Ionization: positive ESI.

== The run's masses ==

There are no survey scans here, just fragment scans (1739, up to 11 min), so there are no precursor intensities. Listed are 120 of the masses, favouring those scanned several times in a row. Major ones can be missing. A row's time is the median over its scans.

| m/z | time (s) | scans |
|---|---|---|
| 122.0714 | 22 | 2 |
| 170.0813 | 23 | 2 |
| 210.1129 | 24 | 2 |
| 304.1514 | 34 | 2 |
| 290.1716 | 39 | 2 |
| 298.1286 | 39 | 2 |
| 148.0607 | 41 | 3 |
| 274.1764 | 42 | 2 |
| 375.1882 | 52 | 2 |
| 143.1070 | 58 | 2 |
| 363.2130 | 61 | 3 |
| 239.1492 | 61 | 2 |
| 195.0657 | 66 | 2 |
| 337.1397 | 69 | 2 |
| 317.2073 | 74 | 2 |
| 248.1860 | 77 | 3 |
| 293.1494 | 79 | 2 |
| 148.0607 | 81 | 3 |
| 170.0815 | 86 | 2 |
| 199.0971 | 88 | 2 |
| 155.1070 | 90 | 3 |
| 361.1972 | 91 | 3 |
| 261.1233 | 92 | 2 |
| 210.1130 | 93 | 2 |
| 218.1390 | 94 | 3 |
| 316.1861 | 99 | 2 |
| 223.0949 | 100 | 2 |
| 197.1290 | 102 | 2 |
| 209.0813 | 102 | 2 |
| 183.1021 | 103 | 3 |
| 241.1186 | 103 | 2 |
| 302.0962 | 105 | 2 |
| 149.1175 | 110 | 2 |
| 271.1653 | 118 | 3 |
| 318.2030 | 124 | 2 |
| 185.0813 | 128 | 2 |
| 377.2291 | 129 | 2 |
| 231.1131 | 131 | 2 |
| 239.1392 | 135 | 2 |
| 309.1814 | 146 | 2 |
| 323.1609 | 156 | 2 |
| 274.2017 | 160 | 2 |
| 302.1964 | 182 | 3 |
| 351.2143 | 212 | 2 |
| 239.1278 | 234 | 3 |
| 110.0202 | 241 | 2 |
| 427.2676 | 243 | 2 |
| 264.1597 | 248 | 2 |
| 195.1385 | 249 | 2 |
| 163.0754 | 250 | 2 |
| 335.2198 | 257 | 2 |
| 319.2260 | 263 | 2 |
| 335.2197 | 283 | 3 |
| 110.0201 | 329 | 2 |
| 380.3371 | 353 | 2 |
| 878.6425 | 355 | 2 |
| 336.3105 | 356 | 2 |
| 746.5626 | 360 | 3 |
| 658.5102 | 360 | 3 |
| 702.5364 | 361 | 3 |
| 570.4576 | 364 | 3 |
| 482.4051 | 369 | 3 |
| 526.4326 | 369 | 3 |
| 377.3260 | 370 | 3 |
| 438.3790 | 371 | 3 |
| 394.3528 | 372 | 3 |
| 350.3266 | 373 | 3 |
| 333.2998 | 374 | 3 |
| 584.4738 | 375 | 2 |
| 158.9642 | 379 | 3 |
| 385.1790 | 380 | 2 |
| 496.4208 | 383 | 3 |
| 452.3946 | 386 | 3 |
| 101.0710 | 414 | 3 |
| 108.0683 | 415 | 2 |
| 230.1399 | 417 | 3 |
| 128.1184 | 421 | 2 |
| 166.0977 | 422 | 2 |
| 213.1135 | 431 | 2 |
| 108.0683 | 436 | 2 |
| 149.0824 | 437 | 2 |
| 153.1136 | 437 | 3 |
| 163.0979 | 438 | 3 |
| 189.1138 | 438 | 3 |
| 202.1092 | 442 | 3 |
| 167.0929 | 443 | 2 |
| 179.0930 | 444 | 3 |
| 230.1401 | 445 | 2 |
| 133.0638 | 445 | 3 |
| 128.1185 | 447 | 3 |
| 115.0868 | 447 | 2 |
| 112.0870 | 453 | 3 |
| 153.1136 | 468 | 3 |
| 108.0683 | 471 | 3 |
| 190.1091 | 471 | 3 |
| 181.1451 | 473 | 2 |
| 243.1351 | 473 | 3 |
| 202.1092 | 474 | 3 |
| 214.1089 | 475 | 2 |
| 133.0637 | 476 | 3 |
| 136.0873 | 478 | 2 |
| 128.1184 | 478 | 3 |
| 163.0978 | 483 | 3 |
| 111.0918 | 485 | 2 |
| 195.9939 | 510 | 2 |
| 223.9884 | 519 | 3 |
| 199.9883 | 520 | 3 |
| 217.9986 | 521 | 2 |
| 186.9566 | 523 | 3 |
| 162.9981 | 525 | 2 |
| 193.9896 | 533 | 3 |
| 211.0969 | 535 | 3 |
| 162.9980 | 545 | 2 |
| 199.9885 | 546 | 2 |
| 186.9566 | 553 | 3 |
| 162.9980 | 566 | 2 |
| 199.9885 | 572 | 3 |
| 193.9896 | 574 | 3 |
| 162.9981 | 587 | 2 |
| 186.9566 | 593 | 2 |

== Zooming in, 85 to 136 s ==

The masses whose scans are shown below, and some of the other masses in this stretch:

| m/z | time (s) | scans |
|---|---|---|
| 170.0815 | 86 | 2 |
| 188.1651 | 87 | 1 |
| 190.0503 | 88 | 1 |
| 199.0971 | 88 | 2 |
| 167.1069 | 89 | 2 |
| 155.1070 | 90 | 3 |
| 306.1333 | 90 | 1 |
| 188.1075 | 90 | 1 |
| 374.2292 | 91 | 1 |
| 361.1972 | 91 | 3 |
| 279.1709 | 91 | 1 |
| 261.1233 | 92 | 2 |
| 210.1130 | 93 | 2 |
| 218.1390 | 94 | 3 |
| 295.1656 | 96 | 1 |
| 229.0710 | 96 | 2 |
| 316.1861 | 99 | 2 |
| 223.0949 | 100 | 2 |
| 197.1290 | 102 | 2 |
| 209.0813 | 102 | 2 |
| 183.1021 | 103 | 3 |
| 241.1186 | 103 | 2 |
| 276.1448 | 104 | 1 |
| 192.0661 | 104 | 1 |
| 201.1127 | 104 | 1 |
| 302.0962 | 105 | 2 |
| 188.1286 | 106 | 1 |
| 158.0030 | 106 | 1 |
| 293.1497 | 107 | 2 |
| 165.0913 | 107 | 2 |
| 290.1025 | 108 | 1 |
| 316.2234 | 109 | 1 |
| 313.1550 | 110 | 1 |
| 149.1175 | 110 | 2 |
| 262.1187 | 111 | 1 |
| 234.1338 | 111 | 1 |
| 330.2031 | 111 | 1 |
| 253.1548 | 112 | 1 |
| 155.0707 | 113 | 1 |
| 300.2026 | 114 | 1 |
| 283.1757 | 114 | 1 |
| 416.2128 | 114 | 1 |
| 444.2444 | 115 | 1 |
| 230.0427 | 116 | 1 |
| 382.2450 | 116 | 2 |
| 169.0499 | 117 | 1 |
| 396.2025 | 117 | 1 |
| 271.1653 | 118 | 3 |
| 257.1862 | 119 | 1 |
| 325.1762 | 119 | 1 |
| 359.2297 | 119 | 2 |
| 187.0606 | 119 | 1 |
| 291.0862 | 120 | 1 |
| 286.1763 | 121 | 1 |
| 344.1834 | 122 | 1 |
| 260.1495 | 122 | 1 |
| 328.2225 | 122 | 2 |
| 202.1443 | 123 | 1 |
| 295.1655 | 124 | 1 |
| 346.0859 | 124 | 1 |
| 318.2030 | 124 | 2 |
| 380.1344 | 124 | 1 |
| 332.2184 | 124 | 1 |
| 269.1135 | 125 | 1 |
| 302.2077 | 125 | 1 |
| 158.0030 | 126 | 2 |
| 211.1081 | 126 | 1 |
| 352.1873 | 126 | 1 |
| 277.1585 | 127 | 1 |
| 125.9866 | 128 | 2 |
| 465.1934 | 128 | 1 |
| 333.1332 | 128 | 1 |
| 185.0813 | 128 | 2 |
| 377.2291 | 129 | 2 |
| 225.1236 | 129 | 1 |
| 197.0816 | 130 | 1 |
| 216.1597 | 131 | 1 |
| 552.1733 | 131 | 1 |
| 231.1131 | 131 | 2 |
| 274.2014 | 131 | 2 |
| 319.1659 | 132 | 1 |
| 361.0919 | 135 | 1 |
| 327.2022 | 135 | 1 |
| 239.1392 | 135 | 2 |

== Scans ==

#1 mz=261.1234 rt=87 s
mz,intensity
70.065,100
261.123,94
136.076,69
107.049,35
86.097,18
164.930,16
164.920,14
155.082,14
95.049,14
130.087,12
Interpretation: [M+H]+ of C14H16N2O3: cyclo(tyrosyl-prolyl), O=C1NC(Cc2ccc(O)cc2)C(=O)N2CCCC12, or an isomer much like it. (p = 0.92). Class: Carboxylic acids and derivatives.
Peaks:
261.123 precursor
155.082 C7H11N2O2+
136.076 C8H10NO+
130.087 C6H12NO2+
107.049 C7H7O+
95.049 C6H7O+
86.097 C5H12N+
70.065 C4H8N+

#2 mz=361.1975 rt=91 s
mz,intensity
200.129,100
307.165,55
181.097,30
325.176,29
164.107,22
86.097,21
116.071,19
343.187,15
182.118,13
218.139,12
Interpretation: Ion C16H29N2O7+, likely [M+H]+ of C16H28N2O7; structure open. (p = 0.86). Class: Carboxylic acids and derivatives.
Peaks:
343.187 C16H27N2O6+ (H2O lost)
325.176 C16H25N2O5+ (2 H2O lost)
307.165 C16H23N2O4+ (3 H2O lost)
218.139 C10H20NO4+
200.129 C10H18NO3+
182.118 C10H16NO2+
181.097 C9H13N2O2+
164.107 C10H14NO+
116.071 C5H10NO2+
86.097 C5H12N+

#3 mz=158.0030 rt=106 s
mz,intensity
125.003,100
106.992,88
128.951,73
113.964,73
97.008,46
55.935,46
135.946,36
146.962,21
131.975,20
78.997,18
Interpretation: Likely iron adduct ion: FeC5H10O2+. A better scan would help confirm this. (p = 0.95)

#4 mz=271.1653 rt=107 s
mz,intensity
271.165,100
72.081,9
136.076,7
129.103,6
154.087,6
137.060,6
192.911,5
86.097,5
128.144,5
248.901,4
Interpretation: Tentative composition C13H23N2O4+. (p = 0.70).
Peaks:
271.165 precursor
154.087 C8H12NO2+
137.060 C8H9O2+
136.076 C8H10NO+
129.103 C6H13N2O+
128.144 C8H18N+
86.097 C5H12N+
72.081 C4H10N+

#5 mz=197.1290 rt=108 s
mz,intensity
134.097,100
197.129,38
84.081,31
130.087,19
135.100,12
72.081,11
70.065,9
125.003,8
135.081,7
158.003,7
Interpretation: Ion C10H17N2O2+, likely [M+H]+ of C10H16N2O2; structure open. (p = 0.90). Class: Carboxylic acids and derivatives.
Peaks:
197.129 precursor
135.081 C9H11O+ (CH6N2O lost)
134.097 C9H12N+ (CH5NO2 lost)
130.087 C6H12NO2+ (C4H5N lost)
84.081 C5H10N+
72.081 C4H10N+
70.065 C4H8N+
Candidates for C10H16N2O2 [M+H]+, with the chance of each:
alpha-Amino-1H-pyrrole-1-hexanoic acid, NC(CCCCn1cccc1)C(=O)O 0.25
Amyclenomycin, NC1C=CC(CCC(N)C(=O)O)C=C1 0.04
other 0.71

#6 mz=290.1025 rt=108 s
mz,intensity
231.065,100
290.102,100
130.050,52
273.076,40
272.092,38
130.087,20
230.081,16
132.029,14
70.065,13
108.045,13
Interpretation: Ion formula C15H16NO5+; adduct and structure open. (p = 0.99).
Peaks:
290.102 precursor
273.076 C15H13O5+ (NH3 lost)
272.092 C15H14NO4+ (H2O lost)
231.065 C13H11O4+ (C2H5NO lost)
230.081 C13H12NO3+ (C2H4O2 lost)
132.029 C4H6NO4+
130.050 C5H8NO3+
108.045 C6H6NO+
70.065 C4H8N+

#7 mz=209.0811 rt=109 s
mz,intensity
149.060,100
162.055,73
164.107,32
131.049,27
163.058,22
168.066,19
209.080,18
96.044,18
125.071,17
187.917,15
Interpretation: Mass differences fit C2H4O2 to 149.060. Small ions: 168.066 C8H10NO3+. No confident formula. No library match.

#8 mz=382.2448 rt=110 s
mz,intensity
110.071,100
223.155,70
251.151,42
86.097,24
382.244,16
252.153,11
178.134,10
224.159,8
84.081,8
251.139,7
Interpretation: Ion C18H32N5O4+, likely [M+H]+ of C18H31N5O4; structure open. (p = 0.97). Class: Polypeptides.
Peaks:
382.244 precursor
251.151 C12H19N4O2+
251.139 C13H19N2O3+
223.155 C11H19N4O+
178.134 C10H16N3+
110.071 C5H8N3+
86.097 C5H12N+
84.081 C5H10N+
Candidates for C18H31N5O4 [M+H]+, with the chance of each:
CC(C)CC(NC(=O)C(CC(C)C)NC(=O)C(N)Cc1cnc[nH]1)C(=O)O 0.16
CCC(C)C(NC(=O)C(CC(C)C)NC(=O)C(N)Cc1cnc[nH]1)C(=O)O 0.08
CCC(C)C(NC(=O)C(NC(=O)C(N)Cc1cnc[nH]1)C(C)CC)C(=O)O 0.08
CCC(C)C(NC(=O)C(N)Cc1cnc[nH]1)C(=O)NC(CC(C)C)C(=O)O 0.06
other 0.62

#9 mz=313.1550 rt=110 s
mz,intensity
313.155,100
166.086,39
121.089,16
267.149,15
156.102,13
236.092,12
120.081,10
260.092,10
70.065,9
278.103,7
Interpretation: Ion C18H21N2O3+, likely [M+H]+ of C18H20N2O3; structure open. (p = 0.90). Class: Carboxylic acids and derivatives.
Peaks:
313.155 precursor
267.149 C17H19N2O+ (CH2O2 lost)
166.086 C9H12NO2+
156.102 C8H14NO2+
121.089 C8H11N+•
120.081 C8H10N+
70.065 C4H8N+
Candidates for C18H20N2O3 [M+H]+, with the chance of each:
Phe-Phe, NC(Cc1ccccc1)C(=O)NC(Cc1ccccc1)C(=O)O 0.22
Cc1ccc(NC(=O)NC(Cc2ccccc2)C(=O)O)cc1C 0.05
3-phenyl-2-(2-phenylethylcarbamoylamino)propanoic acid, O=C(NCCc1ccccc1)NC(Cc1ccccc1)C(=O)O 0.03
other 0.70

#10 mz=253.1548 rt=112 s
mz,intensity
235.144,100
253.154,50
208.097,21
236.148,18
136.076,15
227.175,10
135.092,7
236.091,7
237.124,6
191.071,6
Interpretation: Tentative composition C13H21N2O3+. (p = 0.83).
Peaks:
253.154 precursor
237.124 C12H17N2O3+ (CH4 lost)
235.144 C13H19N2O2+ (H2O lost)
208.097 C11H14NO3+ (C2H7N lost)
136.076 C8H10NO+
135.092 C8H11N2+

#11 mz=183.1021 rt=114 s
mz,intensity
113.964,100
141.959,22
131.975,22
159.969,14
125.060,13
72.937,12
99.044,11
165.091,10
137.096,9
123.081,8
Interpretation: Reads as inorganic or metal-containing ion. (p = 0.80)

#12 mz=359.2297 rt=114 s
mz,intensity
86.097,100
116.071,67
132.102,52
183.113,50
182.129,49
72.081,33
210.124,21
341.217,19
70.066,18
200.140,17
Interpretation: Tentatively Gln-Val-Leu, CC(C)CC(NC(=O)C(NC(=O)C(N)CCC(N)=O)C(C)C)C(=O)O or a related isomer (C16H30N4O5, [M+H]+). (p = 0.51).
Peaks:
210.124 C10H16N3O2+
200.140 C9H18N3O2+
183.113 C9H15N2O2+
182.129 C9H16N3O+
132.102 C6H14NO2+
116.071 C5H10NO2+
86.097 C5H12N+
72.081 C4H10N+
70.066 C4H8N+
Candidates for C16H30N4O5 [M+H]+, with the chance of each:
Gln-Val-Leu, CC(C)CC(NC(=O)C(NC(=O)C(N)CCC(N)=O)C(C)C)C(=O)O 0.33
Gln-Val-Ile, CCC(C)C(NC(=O)C(NC(=O)C(N)CCC(N)=O)C(C)C)C(=O)O 0.12
other 0.55

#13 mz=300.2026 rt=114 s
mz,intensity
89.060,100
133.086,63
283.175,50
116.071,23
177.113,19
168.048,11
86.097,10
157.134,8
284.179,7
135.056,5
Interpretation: Ion formula C12H30NO7+; adduct and structure open. (p = 1.00). Class: Organooxygen compounds.
Peaks:
283.175 C12H27O7+ (NH3 lost)
133.086 C6H13O3+
89.060 C4H9O2+

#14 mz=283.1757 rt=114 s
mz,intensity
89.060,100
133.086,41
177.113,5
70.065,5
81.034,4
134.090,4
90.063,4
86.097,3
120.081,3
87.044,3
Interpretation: [M+H]+ of C12H26O7. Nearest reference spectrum Hexaethylene glycol, OCCOCCOCCOCCOCCOCCO; the fit is partial, so an isomer is as likely. Belongs to Organic oxygen compounds > Organooxygen compounds.
Peaks:
177.113 C8H17O4+
133.086 C6H13O3+
89.060 C4H9O2+
87.044 C4H7O2+

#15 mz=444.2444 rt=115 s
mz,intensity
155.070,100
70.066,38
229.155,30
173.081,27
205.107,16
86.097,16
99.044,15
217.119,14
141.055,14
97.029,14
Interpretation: Tentative composition C18H38NO11+. (p = 0.77).
Peaks:
205.107 C9H17O5+
173.081 C8H13O4+
155.070 C8H11O3+
141.055 C7H9O3+
99.044 C5H7O2+
97.029 C5H5O2+

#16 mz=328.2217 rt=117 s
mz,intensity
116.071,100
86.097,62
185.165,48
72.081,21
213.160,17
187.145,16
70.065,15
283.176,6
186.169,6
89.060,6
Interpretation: Ion C16H30N3O4+, likely [M+H]+ of C16H29N3O4; structure open. (p = 0.98). Class: Carboxylic acids and derivatives.
Peaks:
213.160 C11H21N2O2+
187.145 C9H19N2O2+
185.165 C10H21N2O+
116.071 C5H10NO2+
86.097 C5H12N+
72.081 C4H10N+
70.065 C4H8N+
Candidates for C16H29N3O4 [M+H]+, with the chance of each:
Ile-Val-Pro, CCC(C)C(N)C(=O)NC(C(=O)N1CCCC1C(=O)O)C(C)C 0.10
Val-Ile-Pro, CCC(C)C(NC(=O)C(N)C(C)C)C(=O)N1CCCC1C(=O)O 0.08
Leu-Val-Pro, CC(C)CC(N)C(=O)NC(C(=O)N1CCCC1C(=O)O)C(C)C 0.06
Val-Leu-Pro, CC(C)CC(NC(=O)C(N)C(C)C)C(=O)N1CCCC1C(=O)O 0.04
other 0.72

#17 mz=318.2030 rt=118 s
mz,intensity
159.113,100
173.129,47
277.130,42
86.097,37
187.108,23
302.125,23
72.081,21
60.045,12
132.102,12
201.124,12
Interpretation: Ion C14H28N3O5+, likely [M+H]+ of C14H27N3O5; structure open. (p = 0.94). Class: Carboxylic acids and derivatives.
Peaks:
201.124 C9H17N2O3+
187.108 C8H15N2O3+
173.129 C8H17N2O2+
159.113 C7H15N2O2+
132.102 C6H14NO2+
86.097 C5H12N+
72.081 C4H10N+
60.045 C2H6NO+
Candidates for C14H27N3O5 [M+H]+, with the chance of each:
Ser-Val-Ile, CCC(C)C(NC(=O)C(NC(=O)C(N)CO)C(C)C)C(=O)O 0.20
Ser-Val-Leu, CC(C)CC(NC(=O)C(NC(=O)C(N)CO)C(C)C)C(=O)O 0.15
Ser-Leu-Val, CC(C)CC(NC(=O)C(N)CO)C(=O)NC(C(=O)O)C(C)C 0.07
other 0.58

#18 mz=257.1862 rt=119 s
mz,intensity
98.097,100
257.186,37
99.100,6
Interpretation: Ion C13H25N2O3+, likely [M+H]+ of C13H24N2O3; structure open. (p = 0.98). Class: Carboxylic acids and derivatives.
Peaks:
257.186 precursor
98.097 C6H12N+

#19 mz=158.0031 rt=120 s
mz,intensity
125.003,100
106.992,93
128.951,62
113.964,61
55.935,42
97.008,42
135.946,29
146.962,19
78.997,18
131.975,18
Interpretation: Likely iron adduct ion: FeC5H10O2+. (p = 0.97)

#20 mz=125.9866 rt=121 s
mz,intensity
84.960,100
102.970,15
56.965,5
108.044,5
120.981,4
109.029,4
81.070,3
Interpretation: Likely calcium adduct ion: CaC3H4NO2+. (p = 0.65)

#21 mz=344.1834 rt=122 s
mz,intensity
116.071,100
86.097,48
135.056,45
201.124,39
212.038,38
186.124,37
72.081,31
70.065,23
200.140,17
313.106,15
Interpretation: Ion C15H26N3O6+, likely [M+H]+ of C15H25N3O6; structure open. (p = 0.94). Class: Carboxylic acids and derivatives.
Peaks:
201.124 C9H17N2O3+
200.140 C9H18N3O2+
186.124 C8H16N3O2+
135.056 C7H7N2O+
116.071 C5H10NO2+
86.097 C5H12N+
72.081 C4H10N+
70.065 C4H8N+
Candidates for C15H25N3O6 [M+H]+, with the chance of each:
Asp-Ile-Pro, CCC(C)C(NC(=O)C(N)CC(=O)O)C(=O)N1CCCC1C(=O)O 0.06
Asp-Leu-Pro, CC(C)CC(NC(=O)C(N)CC(=O)O)C(=O)N1CCCC1C(=O)O 0.04
other 0.90

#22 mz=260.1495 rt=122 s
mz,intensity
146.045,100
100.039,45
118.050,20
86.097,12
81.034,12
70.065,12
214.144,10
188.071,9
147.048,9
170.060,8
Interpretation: Ion C12H22NO5+, likely [M+H]+ of C12H21NO5; structure open. (p = 0.93). Class: Carboxylic acids and derivatives.
Peaks:
214.144 C11H20NO3+ (CH2O2 lost)
146.045 C5H8NO4+
118.050 C4H8NO3+
100.039 C4H6NO2+
86.097 C5H12N+
81.034 C5H5O+
70.065 C4H8N+

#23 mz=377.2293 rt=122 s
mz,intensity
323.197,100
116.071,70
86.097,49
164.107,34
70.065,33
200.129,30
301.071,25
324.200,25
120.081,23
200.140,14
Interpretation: Tentative composition C17H33N2O7+. (p = 0.72).
Peaks:
323.197 C17H27N2O4+ (3 H2O lost)
200.129 C10H18NO3+
164.107 C10H14NO+
120.081 C8H10N+
116.071 C5H10NO2+
86.097 C5H12N+
70.065 C4H8N+

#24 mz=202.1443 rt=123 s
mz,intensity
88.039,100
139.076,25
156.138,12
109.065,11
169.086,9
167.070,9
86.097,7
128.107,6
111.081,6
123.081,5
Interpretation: Ion C10H20NO3+, likely [M+H]+ of C10H19NO3; structure open. (p = 0.83). Class: Carboxylic acids and derivatives.
Peaks:
156.138 C9H18NO+ (CH2O2 lost)
139.076 C8H11O2+
128.107 C7H14NO+ (C3H6O2 lost)
123.081 C8H11O+
111.081 C7H11O+ (C3H9NO2 lost)
109.065 C7H9O+
88.039 C3H6NO2+
86.097 C5H12N+

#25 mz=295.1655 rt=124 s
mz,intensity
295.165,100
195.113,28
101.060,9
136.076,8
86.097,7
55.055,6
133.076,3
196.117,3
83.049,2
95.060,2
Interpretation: Ion formula C15H23N2O4+; adduct and structure open. (p = 1.00).
Peaks:
295.165 precursor
195.113 C10H15N2O2+
136.076 C8H10NO+
133.076 C8H9N2+
101.060 C5H9O2+
95.060 C5H7N2+
86.097 C5H12N+
83.049 C5H7O+
55.055 C4H7+

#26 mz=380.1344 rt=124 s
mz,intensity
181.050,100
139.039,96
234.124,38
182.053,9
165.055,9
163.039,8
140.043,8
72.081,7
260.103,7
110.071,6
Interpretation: Ion C18H22NO8+, likely [M+NH4]+ of C18H18O8; structure open. (p = 0.96).
Peaks:
181.050 C9H9O4+
165.055 C9H9O3+
163.039 C9H7O3+
139.039 C7H7O3+

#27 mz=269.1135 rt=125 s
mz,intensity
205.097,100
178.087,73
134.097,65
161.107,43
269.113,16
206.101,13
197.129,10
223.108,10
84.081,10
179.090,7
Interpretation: Ion C12H17N2O5+, likely [M+H]+ of C12H16N2O5; structure open. (p = 0.99). Class: Carboxylic acids and derivatives.
Peaks:
269.113 precursor
223.108 C11H15N2O3+ (CH2O2 lost)
205.097 C11H13N2O2+ (CH2O2 + H2O lost)
197.129 C10H17N2O2+ (C2O3 lost)
178.087 C10H12NO2+ (C2H5NO3 lost)
161.107 C10H13N2+
134.097 C9H12N+
84.081 C5H10N+
Candidates for C12H16N2O5 [M+H]+, with the chance of each:
NC(CCCCn1c(C=O)ccc1C(=O)O)C(=O)O (in silico) 0.18
other 0.82

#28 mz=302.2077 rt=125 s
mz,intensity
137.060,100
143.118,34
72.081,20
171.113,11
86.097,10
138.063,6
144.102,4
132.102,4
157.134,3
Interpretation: Ion C14H28N3O4+, likely [M+H]+ of C14H27N3O4; structure open. (p = 0.93).
Peaks:
171.113 C8H15N2O2+
144.102 C7H14NO2+
143.118 C7H15N2O+
137.060 C8H9O2+
86.097 C5H12N+
72.081 C4H10N+
Candidates for C14H27N3O4 [M+H]+, with the chance of each:
Ala-Val-Leu, CC(C)CC(NC(=O)C(NC(=O)C(C)N)C(C)C)C(=O)O 0.19
Ala-Val-Ile, CCC(C)C(NC(=O)C(NC(=O)C(C)N)C(C)C)C(=O)O 0.09
other 0.72

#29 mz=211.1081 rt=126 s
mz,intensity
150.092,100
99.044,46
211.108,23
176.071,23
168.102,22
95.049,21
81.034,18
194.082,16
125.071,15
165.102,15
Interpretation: Ion formula C10H15N2O3+; adduct and structure open. (p = 1.00).
Peaks:
211.108 precursor
194.082 C10H12NO3+ (NH3 lost)
176.071 C10H10NO2+ (H2O + NH3 lost)
168.102 C9H14NO2+ (HNCO lost)
165.102 C9H13N2O+ (CH2O2 lost)
150.092 C9H12NO+ (CH3NO2 lost)
125.071 C6H9N2O+ (C4H6O2 lost)
99.044 C5H7O2+
95.049 C6H7O+
81.034 C5H5O+

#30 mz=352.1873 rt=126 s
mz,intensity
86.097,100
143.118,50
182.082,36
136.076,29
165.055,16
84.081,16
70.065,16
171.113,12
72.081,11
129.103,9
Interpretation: Ion C17H26N3O5+, likely [M+H]+ of C17H25N3O5; structure open. (p = 0.98).
Peaks:
182.082 C9H12NO3+
171.113 C8H15N2O2+
165.055 C9H9O3+
143.118 C7H15N2O+
136.076 C8H10NO+
129.103 C6H13N2O+
86.097 C5H12N+
84.081 C5H10N+
72.081 C4H10N+
70.065 C4H8N+
Candidates for C17H25N3O5 [M+H]+, with the chance of each:
Gly-Leu-Tyr, CC(C)CC(NC(=O)CN)C(=O)NC(Cc1ccc(O)cc1)C(=O)O 0.07
Gly-Ile-Tyr, CCC(C)C(NC(=O)CN)C(=O)NC(Cc1ccc(O)cc1)C(=O)O 0.06
Ile-Gly-Tyr, CCC(C)C(N)C(=O)NCC(=O)NC(Cc1ccc(O)cc1)C(=O)O 0.06
Leu-Gly-Tyr, CC(C)CC(N)C(=O)NCC(=O)NC(Cc1ccc(O)cc1)C(=O)O 0.05
other 0.76

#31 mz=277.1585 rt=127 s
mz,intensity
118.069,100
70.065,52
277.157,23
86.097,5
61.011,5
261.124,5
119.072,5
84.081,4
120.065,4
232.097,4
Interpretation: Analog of Met-Leu (CSCCC(N)C(=O)NC(CC(C)C)C(=O)O); mass difference +14.0157, +CH2. So [M+H]+ of C12H24N2O3S. Suggests one more CH2 (methylated form or homolog). The link is tentative.
Peaks:
277.157 precursor
118.069 C5H12NS+
86.097 C5H12N+
84.081 C5H10N+
70.065 C4H8N+
61.011 C2H5S+

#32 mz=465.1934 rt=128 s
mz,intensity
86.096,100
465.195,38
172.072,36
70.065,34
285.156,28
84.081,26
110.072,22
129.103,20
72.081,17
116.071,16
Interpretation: Small ions: 172.072 C6H10N3O3+, 129.103 C6H13N2O+, 116.071 C5H10NO2+, 110.072 C5H8N3+, 86.096 C5H12N+, 84.081 C5H10N+, 72.081 C4H10N+, 70.065 C4H8N+. Often a marker: 110.072 (histidine immonium), 86.096 (leucine or isoleucine immonium), 84.081 (lysine or pipecolate immonium); isomers are possible. No confident formula. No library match.

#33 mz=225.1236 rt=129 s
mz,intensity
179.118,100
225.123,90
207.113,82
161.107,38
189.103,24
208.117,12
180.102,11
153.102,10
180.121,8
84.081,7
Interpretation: Ion C11H17N2O3+, likely [M+H]+ of C11H16N2O3; structure open. (p = 0.94).
Peaks:
225.123 precursor
207.113 C11H15N2O2+ (H2O lost)
189.103 C11H13N2O+ (2 H2O lost)
180.102 C10H14NO2+ (CH3NO lost)
179.118 C10H15N2O+ (CH2O2 lost)
161.107 C10H13N2+ (CH2O2 + H2O lost)
153.102 C8H13N2O+ (C3H4O2 lost)
84.081 C5H10N+

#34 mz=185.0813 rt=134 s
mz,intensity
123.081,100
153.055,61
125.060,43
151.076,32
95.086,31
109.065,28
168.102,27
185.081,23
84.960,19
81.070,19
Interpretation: The ion is best explained as C9H13O4+.
Peaks:
185.081 precursor
153.055 C8H9O3+ (CH4O lost)
125.060 C7H9O2+ (C2H4O2 lost)
123.081 C8H11O+ (CH2O3 lost)
109.065 C7H9O+ (C2H4O3 lost)
95.086 C7H11+ (C2H2O4 lost)
81.070 C6H9+

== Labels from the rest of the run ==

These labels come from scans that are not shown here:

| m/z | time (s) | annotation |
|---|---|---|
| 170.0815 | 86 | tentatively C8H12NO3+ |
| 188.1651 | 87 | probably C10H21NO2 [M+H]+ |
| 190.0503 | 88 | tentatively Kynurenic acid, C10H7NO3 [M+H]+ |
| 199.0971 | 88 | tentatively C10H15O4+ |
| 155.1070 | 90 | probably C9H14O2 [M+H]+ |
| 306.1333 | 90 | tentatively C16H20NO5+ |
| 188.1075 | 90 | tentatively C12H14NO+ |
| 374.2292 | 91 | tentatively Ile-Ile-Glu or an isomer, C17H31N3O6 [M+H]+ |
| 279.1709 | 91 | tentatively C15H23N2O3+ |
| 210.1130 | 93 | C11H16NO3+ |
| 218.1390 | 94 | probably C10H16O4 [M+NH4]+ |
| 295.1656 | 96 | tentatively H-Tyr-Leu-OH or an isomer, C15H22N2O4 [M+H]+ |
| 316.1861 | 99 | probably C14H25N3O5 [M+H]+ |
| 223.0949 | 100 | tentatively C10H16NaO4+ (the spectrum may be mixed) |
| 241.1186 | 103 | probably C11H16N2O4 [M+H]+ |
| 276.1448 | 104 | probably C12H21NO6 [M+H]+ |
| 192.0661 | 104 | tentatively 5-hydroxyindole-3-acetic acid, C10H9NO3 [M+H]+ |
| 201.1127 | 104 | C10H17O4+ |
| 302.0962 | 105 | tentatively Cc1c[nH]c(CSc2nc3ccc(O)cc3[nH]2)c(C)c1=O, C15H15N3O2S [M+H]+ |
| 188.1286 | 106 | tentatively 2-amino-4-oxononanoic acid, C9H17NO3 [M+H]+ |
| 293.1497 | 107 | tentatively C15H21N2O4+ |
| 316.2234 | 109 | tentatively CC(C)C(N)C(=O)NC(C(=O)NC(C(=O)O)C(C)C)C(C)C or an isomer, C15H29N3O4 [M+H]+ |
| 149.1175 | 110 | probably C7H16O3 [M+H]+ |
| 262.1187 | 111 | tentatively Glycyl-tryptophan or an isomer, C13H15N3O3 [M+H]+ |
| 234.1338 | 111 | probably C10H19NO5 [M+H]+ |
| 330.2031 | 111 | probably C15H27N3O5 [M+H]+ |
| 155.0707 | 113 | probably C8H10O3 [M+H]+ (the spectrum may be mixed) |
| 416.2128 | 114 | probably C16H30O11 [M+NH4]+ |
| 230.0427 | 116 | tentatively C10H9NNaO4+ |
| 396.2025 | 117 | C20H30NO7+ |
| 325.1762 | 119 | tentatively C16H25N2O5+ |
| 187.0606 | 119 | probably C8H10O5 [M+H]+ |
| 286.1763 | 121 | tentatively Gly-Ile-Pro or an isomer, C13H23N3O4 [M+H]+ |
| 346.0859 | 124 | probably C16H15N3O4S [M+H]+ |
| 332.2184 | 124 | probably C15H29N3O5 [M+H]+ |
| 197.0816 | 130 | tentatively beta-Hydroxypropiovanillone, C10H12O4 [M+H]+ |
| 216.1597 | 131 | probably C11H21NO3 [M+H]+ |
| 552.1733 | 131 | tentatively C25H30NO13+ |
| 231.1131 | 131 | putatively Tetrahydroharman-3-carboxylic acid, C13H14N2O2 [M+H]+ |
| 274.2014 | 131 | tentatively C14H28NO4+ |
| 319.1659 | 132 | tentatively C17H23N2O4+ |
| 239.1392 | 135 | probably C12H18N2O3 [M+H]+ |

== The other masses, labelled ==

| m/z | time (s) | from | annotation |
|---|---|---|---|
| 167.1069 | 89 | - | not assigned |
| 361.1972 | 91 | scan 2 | probably C16H28N2O7 [M+H]+ |
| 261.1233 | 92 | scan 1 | cyclo(tyrosyl-prolyl) or an isomer, C14H16N2O3 [M+H]+ |
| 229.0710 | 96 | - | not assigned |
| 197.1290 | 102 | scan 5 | probably C10H16N2O2 [M+H]+ |
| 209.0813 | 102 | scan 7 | not assigned |
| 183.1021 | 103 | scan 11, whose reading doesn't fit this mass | not assigned |
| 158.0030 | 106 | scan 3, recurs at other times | probably an iron adduct ion (perhaps background, or a peak's tail) |
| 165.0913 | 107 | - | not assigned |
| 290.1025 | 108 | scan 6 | C15H16NO5+ |
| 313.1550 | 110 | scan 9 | probably C18H20N2O3 [M+H]+ |
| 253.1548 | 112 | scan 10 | tentatively C13H21N2O3+ |
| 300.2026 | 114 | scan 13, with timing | probably [M+NH4]+ of the molecule that gives 283.1757 (tentatively Hexaethylene glycol or an isomer), usually a lab contaminant |
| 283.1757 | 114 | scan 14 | tentatively Hexaethylene glycol or an isomer, C12H26O7 [M+H]+, usually a lab contaminant |
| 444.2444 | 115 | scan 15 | tentatively C18H38NO11+ |
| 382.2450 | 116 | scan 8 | probably C18H31N5O4 [M+H]+ |
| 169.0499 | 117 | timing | probably [M+H-H2O]+ of the molecule that gives 187.0606 (C8H10O5) |
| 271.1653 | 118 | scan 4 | tentatively C13H23N2O4+ |
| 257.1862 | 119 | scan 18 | probably C13H24N2O3 [M+H]+ |
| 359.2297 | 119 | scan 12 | tentatively Gln-Val-Leu or an isomer, C16H30N4O5 [M+H]+ |
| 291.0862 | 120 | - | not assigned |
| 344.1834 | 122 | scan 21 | probably C15H25N3O6 [M+H]+ |
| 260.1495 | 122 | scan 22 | probably C12H21NO5 [M+H]+ |
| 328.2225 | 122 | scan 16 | probably C16H29N3O4 [M+H]+ |
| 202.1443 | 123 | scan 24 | probably C10H19NO3 [M+H]+ |
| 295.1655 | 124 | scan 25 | C15H23N2O4+ |
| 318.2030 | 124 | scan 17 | probably C14H27N3O5 [M+H]+ |
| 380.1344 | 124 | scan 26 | probably C18H18O8 [M+NH4]+ |
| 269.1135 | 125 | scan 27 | probably C12H16N2O5 [M+H]+ |
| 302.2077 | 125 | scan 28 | probably C14H27N3O4 [M+H]+ |
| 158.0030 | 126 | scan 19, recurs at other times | probably an iron adduct ion (perhaps background, or a peak's tail) |
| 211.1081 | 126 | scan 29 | C10H15N2O3+ |
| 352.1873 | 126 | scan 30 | probably C17H25N3O5 [M+H]+ |
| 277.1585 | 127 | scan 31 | probably C12H24N2O3S [M+H]+ |
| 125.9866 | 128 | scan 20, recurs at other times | probably a calcium adduct ion (perhaps background, or a peak's tail) |
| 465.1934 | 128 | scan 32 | not assigned |
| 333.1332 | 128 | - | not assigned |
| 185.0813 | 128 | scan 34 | C9H13O4+ |
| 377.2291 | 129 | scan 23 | tentatively C17H33N2O7+ |
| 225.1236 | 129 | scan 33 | probably C11H16N2O3 [M+H]+ |
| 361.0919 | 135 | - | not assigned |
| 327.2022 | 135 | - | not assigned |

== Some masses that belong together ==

- At 114 s, 2 masses probably come from one molecule, tentatively Hexaethylene glycol or an isomer (C12H26O7), usually a lab contaminant: 283.1757 [M+H]+ and 300.2026 [M+NH4]+.
- At 119 s, 2 masses probably come from one molecule, C8H10O5: 187.0606 [M+H]+ and 169.0499 [M+H-H2O]+.